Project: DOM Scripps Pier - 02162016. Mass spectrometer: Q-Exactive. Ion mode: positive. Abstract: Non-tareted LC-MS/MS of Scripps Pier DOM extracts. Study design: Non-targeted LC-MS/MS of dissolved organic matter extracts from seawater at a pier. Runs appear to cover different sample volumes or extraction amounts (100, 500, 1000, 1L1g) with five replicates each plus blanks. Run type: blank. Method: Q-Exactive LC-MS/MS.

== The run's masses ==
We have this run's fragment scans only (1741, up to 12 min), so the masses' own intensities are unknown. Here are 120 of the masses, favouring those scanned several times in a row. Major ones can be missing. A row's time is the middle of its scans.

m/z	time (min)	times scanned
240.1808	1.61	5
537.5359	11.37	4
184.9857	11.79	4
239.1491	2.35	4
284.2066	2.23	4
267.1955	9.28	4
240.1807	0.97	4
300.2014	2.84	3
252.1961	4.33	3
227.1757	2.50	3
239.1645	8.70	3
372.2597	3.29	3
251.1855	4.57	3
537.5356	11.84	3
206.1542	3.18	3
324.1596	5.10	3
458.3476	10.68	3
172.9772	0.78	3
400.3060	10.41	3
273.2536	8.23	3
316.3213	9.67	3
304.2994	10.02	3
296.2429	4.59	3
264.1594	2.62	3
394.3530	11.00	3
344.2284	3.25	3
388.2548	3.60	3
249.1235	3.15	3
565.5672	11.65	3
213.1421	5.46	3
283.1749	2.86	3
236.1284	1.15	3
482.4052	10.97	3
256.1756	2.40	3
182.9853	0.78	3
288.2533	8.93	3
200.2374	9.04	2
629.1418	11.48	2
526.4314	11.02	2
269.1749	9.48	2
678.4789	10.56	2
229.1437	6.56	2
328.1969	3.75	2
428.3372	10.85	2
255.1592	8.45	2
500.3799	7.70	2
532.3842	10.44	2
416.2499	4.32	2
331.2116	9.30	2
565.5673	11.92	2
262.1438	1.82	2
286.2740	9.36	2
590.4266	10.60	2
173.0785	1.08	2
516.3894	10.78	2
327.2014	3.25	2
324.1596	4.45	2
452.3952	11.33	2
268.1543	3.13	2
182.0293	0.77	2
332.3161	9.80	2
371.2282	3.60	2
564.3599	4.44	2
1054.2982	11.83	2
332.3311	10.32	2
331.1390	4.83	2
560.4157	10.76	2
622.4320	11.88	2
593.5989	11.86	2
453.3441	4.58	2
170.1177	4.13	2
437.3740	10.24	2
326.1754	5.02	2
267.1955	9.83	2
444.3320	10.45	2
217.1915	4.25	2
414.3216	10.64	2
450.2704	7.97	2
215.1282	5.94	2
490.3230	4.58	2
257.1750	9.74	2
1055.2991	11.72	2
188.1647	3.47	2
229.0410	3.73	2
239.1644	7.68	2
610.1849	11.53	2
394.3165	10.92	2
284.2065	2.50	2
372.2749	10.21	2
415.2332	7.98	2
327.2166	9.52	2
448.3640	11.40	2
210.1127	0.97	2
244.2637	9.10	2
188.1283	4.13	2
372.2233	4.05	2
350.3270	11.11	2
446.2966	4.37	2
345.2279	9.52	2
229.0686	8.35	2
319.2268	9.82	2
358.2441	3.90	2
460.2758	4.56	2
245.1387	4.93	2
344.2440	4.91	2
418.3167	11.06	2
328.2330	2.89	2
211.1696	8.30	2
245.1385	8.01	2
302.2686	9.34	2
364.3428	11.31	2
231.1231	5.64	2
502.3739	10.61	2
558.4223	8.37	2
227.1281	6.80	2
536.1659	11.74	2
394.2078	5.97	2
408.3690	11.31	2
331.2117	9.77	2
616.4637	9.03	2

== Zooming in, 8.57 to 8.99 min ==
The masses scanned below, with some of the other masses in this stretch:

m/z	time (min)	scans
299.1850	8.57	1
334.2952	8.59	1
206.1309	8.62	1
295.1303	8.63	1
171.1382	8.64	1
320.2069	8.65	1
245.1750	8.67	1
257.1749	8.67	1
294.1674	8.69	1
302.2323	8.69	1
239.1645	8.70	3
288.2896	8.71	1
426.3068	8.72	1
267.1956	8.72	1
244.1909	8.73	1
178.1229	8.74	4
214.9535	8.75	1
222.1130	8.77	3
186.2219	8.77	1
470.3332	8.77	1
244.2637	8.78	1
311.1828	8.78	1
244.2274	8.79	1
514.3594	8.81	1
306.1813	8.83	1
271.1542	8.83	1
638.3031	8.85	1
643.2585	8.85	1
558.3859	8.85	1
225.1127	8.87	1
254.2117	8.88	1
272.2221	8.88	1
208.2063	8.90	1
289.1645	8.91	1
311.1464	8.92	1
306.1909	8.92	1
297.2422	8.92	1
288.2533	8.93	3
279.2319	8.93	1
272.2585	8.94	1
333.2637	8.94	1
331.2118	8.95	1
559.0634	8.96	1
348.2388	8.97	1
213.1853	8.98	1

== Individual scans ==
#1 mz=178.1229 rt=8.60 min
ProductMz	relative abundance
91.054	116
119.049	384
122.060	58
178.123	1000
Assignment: Likely formula C11H15NO ([M+H]+, ion C11H16NO+).
Peaks:
  91.054 C7H7+ loss of C4H9NO
  119.049 C8H7O+ loss of C3H9N
  122.060 C7H8NO+ loss of C4H8
  178.123 C11H16NO+ precursor

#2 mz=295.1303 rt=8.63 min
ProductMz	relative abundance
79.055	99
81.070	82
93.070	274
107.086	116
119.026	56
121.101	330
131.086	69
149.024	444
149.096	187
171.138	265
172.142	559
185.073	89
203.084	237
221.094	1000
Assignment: Small ions: 171.138 C10H19O2+, 149.096 C10H13O+, 131.086 C10H11+, 121.101 C9H13+, 107.086 C8H11+, 93.070 C7H9+, 81.070 C6H9+, 79.055 C6H7+. Formula: undetermined. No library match.

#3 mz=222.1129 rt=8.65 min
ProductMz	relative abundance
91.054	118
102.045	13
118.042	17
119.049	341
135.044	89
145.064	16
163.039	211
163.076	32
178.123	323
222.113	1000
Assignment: The ion is C12H16NO3+.
Peaks:
  91.054 C7H7+ loss of C5H9NO3
  119.049 C8H7O+ loss of C4H9NO2
  135.044 C8H7O2+ loss of C4H9NO
  145.064 C10H9O+ loss of C2H7NO2
  163.039 C9H7O3+ loss of C3H9N
  163.076 C10H11O2+ loss of C2H5NO
  178.123 C11H16NO+ loss of CO2
  222.113 C12H16NO3+ precursor

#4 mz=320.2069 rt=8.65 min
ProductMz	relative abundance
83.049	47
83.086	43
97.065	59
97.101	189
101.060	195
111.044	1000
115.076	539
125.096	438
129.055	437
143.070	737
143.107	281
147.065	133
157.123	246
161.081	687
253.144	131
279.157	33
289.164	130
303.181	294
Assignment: The ion is C15H30NO6+.
Peaks:
  83.049 C5H7O+
  83.086 C6H11+
  97.065 C6H9O+
  97.101 C7H13+
  101.060 C5H9O2+
  111.044 C6H7O2+
  115.076 C6H11O2+
  125.096 C8H13O+ loss of C7H17NO5
  129.055 C6H9O3+ loss of C9H21NO3
  143.070 C7H11O3+ loss of C8H19NO3
  143.107 C8H15O2+ loss of C7H15NO4
  147.065 C6H11O4+ loss of C9H19NO2
  157.123 C9H17O2+ loss of C6H13NO4
  161.081 C7H13O4+ loss of C8H17NO2
  253.144 C14H21O4+
  303.181 C15H27O6+ loss of NH3

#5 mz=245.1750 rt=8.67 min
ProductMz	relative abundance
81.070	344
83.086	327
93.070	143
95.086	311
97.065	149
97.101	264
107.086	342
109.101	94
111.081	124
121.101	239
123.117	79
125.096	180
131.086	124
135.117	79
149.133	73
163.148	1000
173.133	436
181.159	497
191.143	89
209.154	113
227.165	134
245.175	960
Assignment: [M+H]+ of C13H24O4. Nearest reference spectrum Brassylic acid, O=C(O)CCCCCCCCCCCC(=O)O; the fit is partial, so an isomer is as likely. Chain, branch and double-bond positions are not determined.
Peaks:
  81.070 C6H9+ loss of C7H16O4
  83.086 C6H11+ loss of C7H14O4
  93.070 C7H9+
  95.086 C7H11+ loss of C6H14O4
  97.065 C6H9O+ loss of C7H16O3
  97.101 C7H13+ loss of C6H12O4
  107.086 C8H11+
  109.101 C8H13+ loss of C5H12O4
  111.081 C7H11O+ loss of C6H14O3
  121.101 C9H13+
  123.117 C9H15+ loss of C4H10O4
  125.096 C8H13O+ loss of C5H12O3
  131.086 C10H11+
  135.117 C10H15+
  149.133 C11H17+
  163.148 C12H19+
  173.133 C13H17+
  181.159 C12H21O+ loss of CH2O2 + H2O
  191.143 C13H19O+ loss of 3 H2O
  209.154 C13H21O2+ loss of 2 H2O
  227.165 C13H23O3+ loss of H2O
  245.175 C13H25O4+ precursor

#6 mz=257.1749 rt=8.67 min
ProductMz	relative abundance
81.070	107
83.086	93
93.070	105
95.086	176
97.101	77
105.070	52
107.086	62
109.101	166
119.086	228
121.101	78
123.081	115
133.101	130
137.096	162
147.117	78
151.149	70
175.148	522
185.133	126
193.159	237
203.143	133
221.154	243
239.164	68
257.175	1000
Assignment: A weak lead: FA 14:2;O2, C14H24O4, [M+H]+.
Peaks:
  81.070 C6H9+ loss of C8H16O4
  83.086 C6H11+ loss of C8H14O4
  93.070 C7H9+ loss of C7H16O4
  95.086 C7H11+ loss of C7H14O4
  97.101 C7H13+ loss of C7H12O4
  105.070 C8H9+
  107.086 C8H11+ loss of C6H14O4
  109.101 C8H13+ loss of C6H12O4
  119.086 C9H11+
  121.101 C9H13+ loss of C5H12O4
  123.081 C8H11O+ loss of C6H14O3
  133.101 C10H13+
  137.096 C9H13O+ loss of C5H12O3
  147.117 C11H15+
  151.149 C11H19+ loss of C3H6O4
  175.148 C13H19+
  185.133 C14H17+
  193.159 C13H21O+ loss of CH2O2 + H2O
  203.143 C14H19O+ loss of 3 H2O
  221.154 C14H21O2+ loss of 2 H2O
  239.164 C14H23O3+ loss of H2O
  257.175 C14H25O4+ precursor

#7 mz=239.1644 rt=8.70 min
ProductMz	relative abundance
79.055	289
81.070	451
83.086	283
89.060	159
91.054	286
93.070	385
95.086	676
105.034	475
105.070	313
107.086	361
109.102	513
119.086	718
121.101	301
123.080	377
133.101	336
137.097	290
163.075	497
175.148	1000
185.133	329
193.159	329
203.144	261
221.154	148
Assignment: Elutes with scan 6, and together they fit one molecule, C14H24O4, as [M+H]+ there and [M+H-H2O]+ here. That would make the ion C14H23O3+.
Peaks:
  79.055 C6H7+ loss of C8H16O3
  81.070 C6H9+ loss of C8H14O3
  83.086 C6H11+ loss of C8H12O3
  91.054 C7H7+ loss of C7H16O3
  93.070 C7H9+ loss of C7H14O3
  95.086 C7H11+ loss of C7H12O3
  105.070 C8H9+ loss of C6H14O3
  107.086 C8H11+ loss of C6H12O3
  109.102 C8H13+ loss of C6H10O3
  119.086 C9H11+ loss of C5H12O3
  121.101 C9H13+ loss of C5H10O3
  123.080 C8H11O+ loss of C6H12O2
  133.101 C10H13+ loss of C4H10O3
  137.097 C9H13O+ loss of C5H10O2
  175.148 C13H19+ loss of CH2O2 + H2O
  185.133 C14H17+ loss of 3 H2O
  193.159 C13H21O+ loss of CH2O2
  203.144 C14H19O+ loss of 2 H2O
  221.154 C14H21O2+ loss of H2O

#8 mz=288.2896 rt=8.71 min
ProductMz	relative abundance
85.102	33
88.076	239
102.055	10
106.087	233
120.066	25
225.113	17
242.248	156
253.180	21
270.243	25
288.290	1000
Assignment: The ion is C17H38NO2+.
Peaks:
  85.102 C6H13+
  242.248 C15H32NO+ loss of C2H6O
  288.290 C17H38NO2+ precursor

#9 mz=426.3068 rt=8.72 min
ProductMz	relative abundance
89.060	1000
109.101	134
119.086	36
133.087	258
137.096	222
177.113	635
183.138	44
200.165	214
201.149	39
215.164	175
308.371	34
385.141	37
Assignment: Candidate ion formulas, none certain: C20H44NO8+, score 0.89. Top candidate: [M+NH4]+ of C20H40O8. Under C20H44NO8+: fragments: 215.164 C12H23O3+, 200.165 C11H22NO2+, 183.138 C11H19O2+, 177.113 C8H17O4+, 137.096 C9H13O+, 133.087 C6H13O3+, 109.101 C8H13+, 89.060 C4H9O2+. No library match.

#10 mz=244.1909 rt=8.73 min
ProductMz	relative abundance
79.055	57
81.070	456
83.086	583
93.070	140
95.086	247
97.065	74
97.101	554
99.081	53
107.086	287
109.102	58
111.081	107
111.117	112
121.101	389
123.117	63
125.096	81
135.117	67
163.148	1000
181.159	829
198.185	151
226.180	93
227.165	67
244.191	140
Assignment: The ion is C13H26NO3+.
Peaks:
  79.055 C6H7+
  81.070 C6H9+ loss of C7H17NO3
  83.086 C6H11+ loss of C7H15NO3
  93.070 C7H9+
  95.086 C7H11+ loss of C6H15NO3
  97.065 C6H9O+ loss of C7H17NO2
  97.101 C7H13+ loss of C6H13NO3
  99.081 C6H11O+ loss of C7H15NO2
  107.086 C8H11+
  109.102 C8H13+ loss of C5H13NO3
  111.081 C7H11O+ loss of C6H15NO2
  111.117 C8H15+ loss of C5H11NO3
  121.101 C9H13+
  123.117 C9H15+ loss of C4H11NO3
  125.096 C8H13O+ loss of C5H13NO2
  135.117 C10H15+
  163.148 C12H19+
  181.159 C12H21O+ loss of CH5NO2
  198.185 C12H24NO+ loss of CH2O2
  226.180 C13H24NO2+ loss of H2O
  227.165 C13H23O3+ loss of NH3
  244.191 C13H26NO3+ precursor

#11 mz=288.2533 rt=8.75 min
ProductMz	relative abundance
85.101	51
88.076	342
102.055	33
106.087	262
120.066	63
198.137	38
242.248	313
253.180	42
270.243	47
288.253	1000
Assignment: [M+H]+ of C16H33NO3; probably Lauryl diethanolamide, CCCCCCCCCCCC(=O)N(CCO)CCO or a near isomer.
Peaks:
  85.101 C6H13+
  88.076 C4H10NO+
  102.055 C4H8NO2+ loss of C12H26O
  106.087 C4H12NO2+ loss of C12H22O
  120.066 C4H10NO3+ loss of C12H24
  242.248 C15H32NO+ loss of CH2O2
  270.243 C16H32NO2+ loss of H2O
  288.253 C16H34NO3+ precursor

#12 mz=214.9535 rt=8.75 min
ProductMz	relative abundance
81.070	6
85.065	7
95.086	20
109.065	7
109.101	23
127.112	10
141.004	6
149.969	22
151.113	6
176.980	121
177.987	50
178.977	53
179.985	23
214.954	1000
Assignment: Precursor loses HCl to 178.977. Formula: undetermined. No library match.

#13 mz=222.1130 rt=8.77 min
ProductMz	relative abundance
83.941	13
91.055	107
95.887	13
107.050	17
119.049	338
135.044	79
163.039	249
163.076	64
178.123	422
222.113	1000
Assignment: The ion is C12H16NO3+.
Peaks:
  91.055 C7H7+ loss of C5H9NO3
  107.050 C7H7O+ loss of C5H9NO2
  119.049 C8H7O+ loss of C4H9NO2
  135.044 C8H7O2+ loss of C4H9NO
  163.039 C9H7O3+ loss of C3H9N
  163.076 C10H11O2+ loss of C2H5NO
  178.123 C11H16NO+ loss of CO2
  222.113 C12H16NO3+ precursor

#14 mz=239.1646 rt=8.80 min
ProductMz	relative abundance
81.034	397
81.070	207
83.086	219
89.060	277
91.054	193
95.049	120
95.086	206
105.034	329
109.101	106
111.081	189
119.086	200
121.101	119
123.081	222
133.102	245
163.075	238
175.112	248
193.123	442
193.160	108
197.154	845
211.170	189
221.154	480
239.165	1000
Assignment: Comes out with scan 6, and together they fit one molecule, C14H24O4, as [M+H]+ there and [M+H-H2O]+ here. That would make the ion C14H23O3+.
Peaks:
  81.034 C5H5O+ loss of C9H18O2
  81.070 C6H9+ loss of C8H14O3
  83.086 C6H11+ loss of C8H12O3
  91.054 C7H7+ loss of C7H16O3
  95.049 C6H7O+ loss of C8H16O2
  95.086 C7H11+ loss of C7H12O3
  105.034 C7H5O+
  109.101 C8H13+ loss of C6H10O3
  111.081 C7H11O+ loss of C7H12O2
  119.086 C9H11+ loss of C5H12O3
  121.101 C9H13+ loss of C5H10O3
  123.081 C8H11O+ loss of C6H12O2
  133.102 C10H13+ loss of C4H10O3
  175.112 C12H15O+
  193.123 C12H17O2+ loss of C2H6O
  193.160 C13H21O+ loss of CH2O2
  197.154 C12H21O2+ loss of C2H2O
  211.170 C13H23O2+ loss of CO
  221.154 C14H21O2+ loss of H2O
  239.165 C14H23O3+ precursor

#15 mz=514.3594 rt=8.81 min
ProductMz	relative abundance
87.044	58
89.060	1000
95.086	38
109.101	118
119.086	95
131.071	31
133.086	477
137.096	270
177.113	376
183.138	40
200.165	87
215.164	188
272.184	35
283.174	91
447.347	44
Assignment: Candidate ion formulas, none certain: C24H52NO10+, score 0.70. Top candidate: [M+NH4]+ of C24H48O10. Under C24H52NO10+: assigned product ions: 283.174 C12H27O7+, 215.164 C12H23O3+, 200.165 C11H22NO2+, 183.138 C11H19O2+, 177.113 C8H17O4+, 137.096 C9H13O+, 133.086 C6H13O3+, 119.086 C9H11+, 109.101 C8H13+, 89.060 C4H9O2+, 87.044 C4H7O2+. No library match.

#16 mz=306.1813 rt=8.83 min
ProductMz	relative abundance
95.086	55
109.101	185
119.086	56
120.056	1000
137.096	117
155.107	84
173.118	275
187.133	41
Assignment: Best ion formula, uncertain: C16H24N3O3+.
Peaks:
  95.086 C7H11+
  109.101 C8H13+ loss of C8H11N3O3
  119.086 C9H11+ loss of C7H13N3O3
  120.056 C6H6N3+ loss of C10H18O3
  137.096 C9H13O+ loss of C7H11N3O2
  155.107 C9H15O2+ loss of C7H9N3O
  173.118 C9H17O3+ loss of C7H7N3
  187.133 C10H19O3+ loss of C6H5N3

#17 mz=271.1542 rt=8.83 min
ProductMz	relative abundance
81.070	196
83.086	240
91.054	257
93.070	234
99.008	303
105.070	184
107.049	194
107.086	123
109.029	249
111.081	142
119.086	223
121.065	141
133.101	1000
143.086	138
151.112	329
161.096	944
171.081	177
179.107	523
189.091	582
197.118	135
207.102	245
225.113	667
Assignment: The ion is C14H23O5+.
Peaks:
  81.070 C6H9+ loss of C8H14O5
  83.086 C6H11+ loss of C8H12O5
  91.054 C7H7+ loss of C7H16O5
  93.070 C7H9+ loss of C7H14O5
  99.008 C4H3O3+ loss of C10H20O2
  105.070 C8H9+ loss of C6H14O5
  107.049 C7H7O+ loss of C7H16O4
  107.086 C8H11+ loss of C6H12O5
  109.029 C6H5O2+ loss of C8H18O3
  111.081 C7H11O+ loss of C7H12O4
  119.086 C9H11+ loss of C5H12O5
  121.065 C8H9O+ loss of C6H14O4
  133.101 C10H13+ loss of C4H10O5
  143.086 C11H11+
  151.112 C10H15O+ loss of C4H8O4
  161.096 C11H13O+
  171.081 C12H11O+
  179.107 C11H15O2+ loss of C3H8O3
  189.091 C12H13O2+
  197.118 C11H17O3+ loss of C3H6O2
  207.102 C12H15O3+
  225.113 C12H17O4+ loss of C2H6O

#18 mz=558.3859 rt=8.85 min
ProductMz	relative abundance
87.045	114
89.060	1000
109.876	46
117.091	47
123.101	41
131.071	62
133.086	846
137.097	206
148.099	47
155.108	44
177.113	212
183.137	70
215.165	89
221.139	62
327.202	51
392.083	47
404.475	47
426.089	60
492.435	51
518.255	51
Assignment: Small ions: 137.097 C9H13O+, 133.086 C6H13O3+, 131.071 C6H11O3+, 89.060 C4H9O2+, 87.045 C4H7O2+. Commonly read as 133.086 (polyethylene glycol unit), 89.060 (polyethylene glycol unit), though other structures fit. Candidate ion formulas, none certain: C26H56NO11+, score 0.34. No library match.

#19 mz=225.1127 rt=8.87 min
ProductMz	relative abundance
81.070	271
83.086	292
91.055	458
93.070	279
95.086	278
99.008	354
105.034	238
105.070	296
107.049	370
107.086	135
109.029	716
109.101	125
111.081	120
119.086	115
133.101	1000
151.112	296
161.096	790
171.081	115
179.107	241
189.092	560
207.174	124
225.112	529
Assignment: The ion is C12H17O4+.
Peaks:
  81.070 C6H9+ loss of C6H8O4
  83.086 C6H11+ loss of C6H6O4
  91.055 C7H7+ loss of C5H10O4
  93.070 C7H9+ loss of C5H8O4
  95.086 C7H11+ loss of C5H6O4
  99.008 C4H3O3+ loss of C8H14O
  105.034 C7H5O+ loss of C5H12O3
  105.070 C8H9+ loss of C4H8O4
  107.049 C7H7O+ loss of C5H10O3
  107.086 C8H11+ loss of C4H6O4
  109.029 C6H5O2+ loss of C6H12O2
  109.101 C8H13+ loss of C4H4O4
  111.081 C7H11O+ loss of C5H6O3
  119.086 C9H11+ loss of C3H6O4
  133.101 C10H13+ loss of C2H4O4
  151.112 C10H15O+ loss of C2H2O3
  161.096 C11H13O+ loss of CH2O2 + H2O
  171.081 C12H11O+ loss of 3 H2O
  179.107 C11H15O2+ loss of CH2O2
  189.092 C12H13O2+ loss of 2 H2O
  225.112 C12H17O4+ precursor

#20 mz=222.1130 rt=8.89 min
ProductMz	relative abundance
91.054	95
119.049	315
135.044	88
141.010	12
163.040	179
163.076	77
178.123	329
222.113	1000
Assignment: The ion is C12H16NO3+.
Peaks:
  91.054 C7H7+ loss of C5H9NO3
  119.049 C8H7O+ loss of C4H9NO2
  135.044 C8H7O2+ loss of C4H9NO
  163.040 C9H7O3+ loss of C3H9N
  163.076 C10H11O2+ loss of C2H5NO
  178.123 C11H16NO+ loss of CO2
  222.113 C12H16NO3+ precursor

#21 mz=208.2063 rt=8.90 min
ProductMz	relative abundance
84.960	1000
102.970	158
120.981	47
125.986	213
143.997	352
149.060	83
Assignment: The ion is C14H26N+. May be an in-source fragment. Much of the strong signal is not assigned to this ion.

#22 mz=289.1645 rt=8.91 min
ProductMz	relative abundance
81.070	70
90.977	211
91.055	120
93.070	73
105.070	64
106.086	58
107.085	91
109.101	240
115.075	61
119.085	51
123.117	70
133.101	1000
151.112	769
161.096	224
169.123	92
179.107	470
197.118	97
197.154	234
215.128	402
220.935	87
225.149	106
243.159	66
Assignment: A weak lead: MG 11:2;O2, C14H24O6, [M+H]+.
Peaks:
  81.070 C6H9+
  91.055 C7H7+
  93.070 C7H9+ loss of C7H16O6
  105.070 C8H9+
  107.085 C8H11+ loss of C6H14O6
  109.101 C8H13+ loss of C6H12O6
  115.075 C6H11O2+ loss of C8H14O4
  119.085 C9H11+
  123.117 C9H15+ loss of C5H10O6
  133.101 C10H13+
  151.112 C10H15O+ loss of C4H10O5
  161.096 C11H13O+
  169.123 C10H17O2+ loss of C4H8O4
  179.107 C11H15O2+
  197.118 C11H17O3+ loss of C3H8O3
  197.154 C12H21O2+ loss of C2H4O4
  215.128 C11H19O4+ loss of C3H6O2
  225.149 C13H21O3+ loss of CH2O2 + H2O
  243.159 C13H23O4+ loss of CH2O2

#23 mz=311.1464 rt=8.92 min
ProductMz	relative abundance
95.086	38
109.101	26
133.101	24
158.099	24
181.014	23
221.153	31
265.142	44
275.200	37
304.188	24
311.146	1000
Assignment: Appears at about the same time as scan 22, and the two masses fit one molecule, C14H24O6, as [M+H]+ there and [M+Na]+ here. So this ion is probably C14H24NaO6+.

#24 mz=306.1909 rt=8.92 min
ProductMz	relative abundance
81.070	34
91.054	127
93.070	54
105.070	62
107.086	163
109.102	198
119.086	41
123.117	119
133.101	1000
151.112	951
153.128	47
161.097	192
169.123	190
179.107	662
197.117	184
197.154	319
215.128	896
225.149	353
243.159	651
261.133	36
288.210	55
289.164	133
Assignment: Elutes with scan 22, and together they fit one molecule, C14H24O6, as [M+H]+ there and [M+NH4]+ here. The ion is then C14H28NO6+.
Peaks:
  91.054 C7H7+
  93.070 C7H9+
  105.070 C8H9+
  107.086 C8H11+
  109.102 C8H13+ loss of C6H15NO6
  119.086 C9H11+
  123.117 C9H15+ loss of C5H13NO6
  133.101 C10H13+
  151.112 C10H15O+
  153.128 C10H17O+ loss of C4H11NO5
  161.097 C11H13O+
  169.123 C10H17O2+ loss of C4H11NO4
  179.107 C11H15O2+
  197.117 C11H17O3+
  197.154 C12H21O2+ loss of C2H7NO4
  215.128 C11H19O4+ loss of C3H9NO2
  225.149 C13H21O3+
  243.159 C13H23O4+ loss of CH5NO2
  289.164 C14H25O6+ loss of NH3

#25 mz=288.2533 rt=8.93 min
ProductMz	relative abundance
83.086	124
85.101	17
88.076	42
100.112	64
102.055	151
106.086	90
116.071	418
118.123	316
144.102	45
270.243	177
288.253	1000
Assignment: Likely formula C16H33NO3 ([M+H]+, ion C16H34NO3+).
Peaks:
  83.086 C6H11+
  85.101 C6H13+
  88.076 C4H10NO+
  100.112 C6H14N+ loss of C10H20O3
  102.055 C4H8NO2+ loss of C12H26O
  106.086 C4H12NO2+ loss of C12H22O
  116.071 C5H10NO2+ loss of C11H24O
  118.123 C6H16NO+ loss of C10H18O2
  144.102 C7H14NO2+ loss of C9H20O
  270.243 C16H32NO2+ loss of H2O
  288.253 C16H34NO3+ precursor

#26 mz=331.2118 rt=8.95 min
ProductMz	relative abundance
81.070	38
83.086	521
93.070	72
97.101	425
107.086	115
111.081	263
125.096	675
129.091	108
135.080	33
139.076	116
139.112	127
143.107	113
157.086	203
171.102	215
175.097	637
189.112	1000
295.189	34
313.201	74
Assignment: Likely formula C17H30O6 ([M+H]+, ion C17H31O6+).
Peaks:
  83.086 C6H11+
  93.070 C7H9+
  97.101 C7H13+
  107.086 C8H11+
  111.081 C7H11O+
  125.096 C8H13O+
  129.091 C7H13O2+
  139.076 C8H11O2+ loss of C9H20O4
  139.112 C9H15O+ loss of C8H16O5
  143.107 C8H15O2+ loss of C9H16O4
  157.086 C8H13O3+ loss of C9H18O3
  171.102 C9H15O3+ loss of C8H16O3
  175.097 C8H15O4+ loss of C9H16O2
  189.112 C9H17O4+ loss of C8H14O2
  313.201 C17H29O5+ loss of H2O

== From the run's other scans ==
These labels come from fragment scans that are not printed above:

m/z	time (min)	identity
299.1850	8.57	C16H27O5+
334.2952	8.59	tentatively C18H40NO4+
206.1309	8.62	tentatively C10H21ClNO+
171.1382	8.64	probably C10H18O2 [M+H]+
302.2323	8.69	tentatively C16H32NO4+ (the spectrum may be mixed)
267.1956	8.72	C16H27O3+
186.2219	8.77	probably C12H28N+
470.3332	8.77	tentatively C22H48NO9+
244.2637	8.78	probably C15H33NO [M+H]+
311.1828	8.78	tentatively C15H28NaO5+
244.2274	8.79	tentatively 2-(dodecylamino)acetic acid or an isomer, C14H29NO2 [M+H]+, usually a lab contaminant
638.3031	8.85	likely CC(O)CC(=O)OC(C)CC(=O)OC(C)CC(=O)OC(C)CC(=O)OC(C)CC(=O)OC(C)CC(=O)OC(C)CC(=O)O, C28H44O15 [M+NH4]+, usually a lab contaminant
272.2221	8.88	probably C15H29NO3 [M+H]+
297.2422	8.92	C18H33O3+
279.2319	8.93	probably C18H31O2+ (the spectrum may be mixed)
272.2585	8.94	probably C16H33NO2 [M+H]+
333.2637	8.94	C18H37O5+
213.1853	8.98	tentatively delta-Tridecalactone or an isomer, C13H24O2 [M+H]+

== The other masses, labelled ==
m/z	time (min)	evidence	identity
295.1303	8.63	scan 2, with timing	probably [M+K]+ of the molecule that gives 257.1749 (tentatively FA 14:2;O2)
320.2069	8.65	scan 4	C15H30NO6+
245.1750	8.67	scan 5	tentatively Brassylic acid or an isomer, C13H24O4 [M+H]+, usually a lab contaminant
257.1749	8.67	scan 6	tentatively FA 14:2;O2, C14H24O4 [M+H]+
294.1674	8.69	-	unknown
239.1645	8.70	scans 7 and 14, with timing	probably [M+H-H2O]+ of the molecule that gives 257.1749 (tentatively FA 14:2;O2)
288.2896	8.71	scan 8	C17H38NO2+
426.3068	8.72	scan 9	unknown
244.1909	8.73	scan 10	C13H26NO3+
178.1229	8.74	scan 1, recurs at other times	probably C11H15NO [M+H]+ (perhaps background, or a peak's tail)
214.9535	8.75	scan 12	unknown
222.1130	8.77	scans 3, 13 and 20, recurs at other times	C12H16NO3+ (perhaps background, or a peak's tail)
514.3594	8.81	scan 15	unknown
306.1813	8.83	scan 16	tentatively C16H24N3O3+
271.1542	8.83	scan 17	C14H23O5+
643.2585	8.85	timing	probably [M+Na]+ of the molecule that gives 638.3031 (C28H44O15), usually a lab contaminant
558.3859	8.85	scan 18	unknown
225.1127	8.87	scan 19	C12H17O4+
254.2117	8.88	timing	probably [M+H-H2O]+ of the molecule that gives 272.2221 (C15H29NO3)
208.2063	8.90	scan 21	probably C14H26N+ (the spectrum may be mixed)
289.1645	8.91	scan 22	tentatively MG 11:2;O2, C14H24O6 [M+H]+
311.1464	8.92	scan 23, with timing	probably [M+Na]+ of the molecule that gives 289.1645 (tentatively MG 11:2;O2)
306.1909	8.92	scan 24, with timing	probably [M+NH4]+ of the molecule that gives 289.1645 (tentatively MG 11:2;O2)
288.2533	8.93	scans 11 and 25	likely Lauryl diethanolamide or an isomer, C16H33NO3 [M+H]+, usually a lab contaminant
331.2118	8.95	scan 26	probably C17H30O6 [M+H]+
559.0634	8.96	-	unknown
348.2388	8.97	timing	probably [M+NH4]+ of the molecule that gives 331.2118 (C17H30O6)

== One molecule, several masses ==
- At 8.67 min, 3 masses probably come from one molecule, tentatively FA 14:2;O2 (C14H24O4): 257.1749 [M+H]+, 295.1303 [M+K]+ and 239.1645 [M+H-H2O]+.
- At 8.85 min, 2 masses probably come from one molecule, likely CC(O)CC(=O)OC(C)CC(=O)OC(C)CC(=O)OC(C)CC(=O)OC(C)CC(=O)OC(C)CC(=O)OC(C)CC(=O)O (C28H44O15), usually a lab contaminant: 638.3031 [M+NH4]+ and 643.2585 [M+Na]+.
- At 8.88 min, 2 masses probably come from one molecule, C15H29NO3: 272.2221 [M+H]+ and 254.2117 [M+H-H2O]+.
- At 8.91 min, 3 masses probably come from one molecule, tentatively MG 11:2;O2 (C14H24O6): 289.1645 [M+H]+, 311.1464 [M+Na]+ and 306.1909 [M+NH4]+.
- At 8.95 min, 2 masses probably come from one molecule, C17H30O6: 331.2118 [M+H]+ and 348.2388 [M+NH4]+.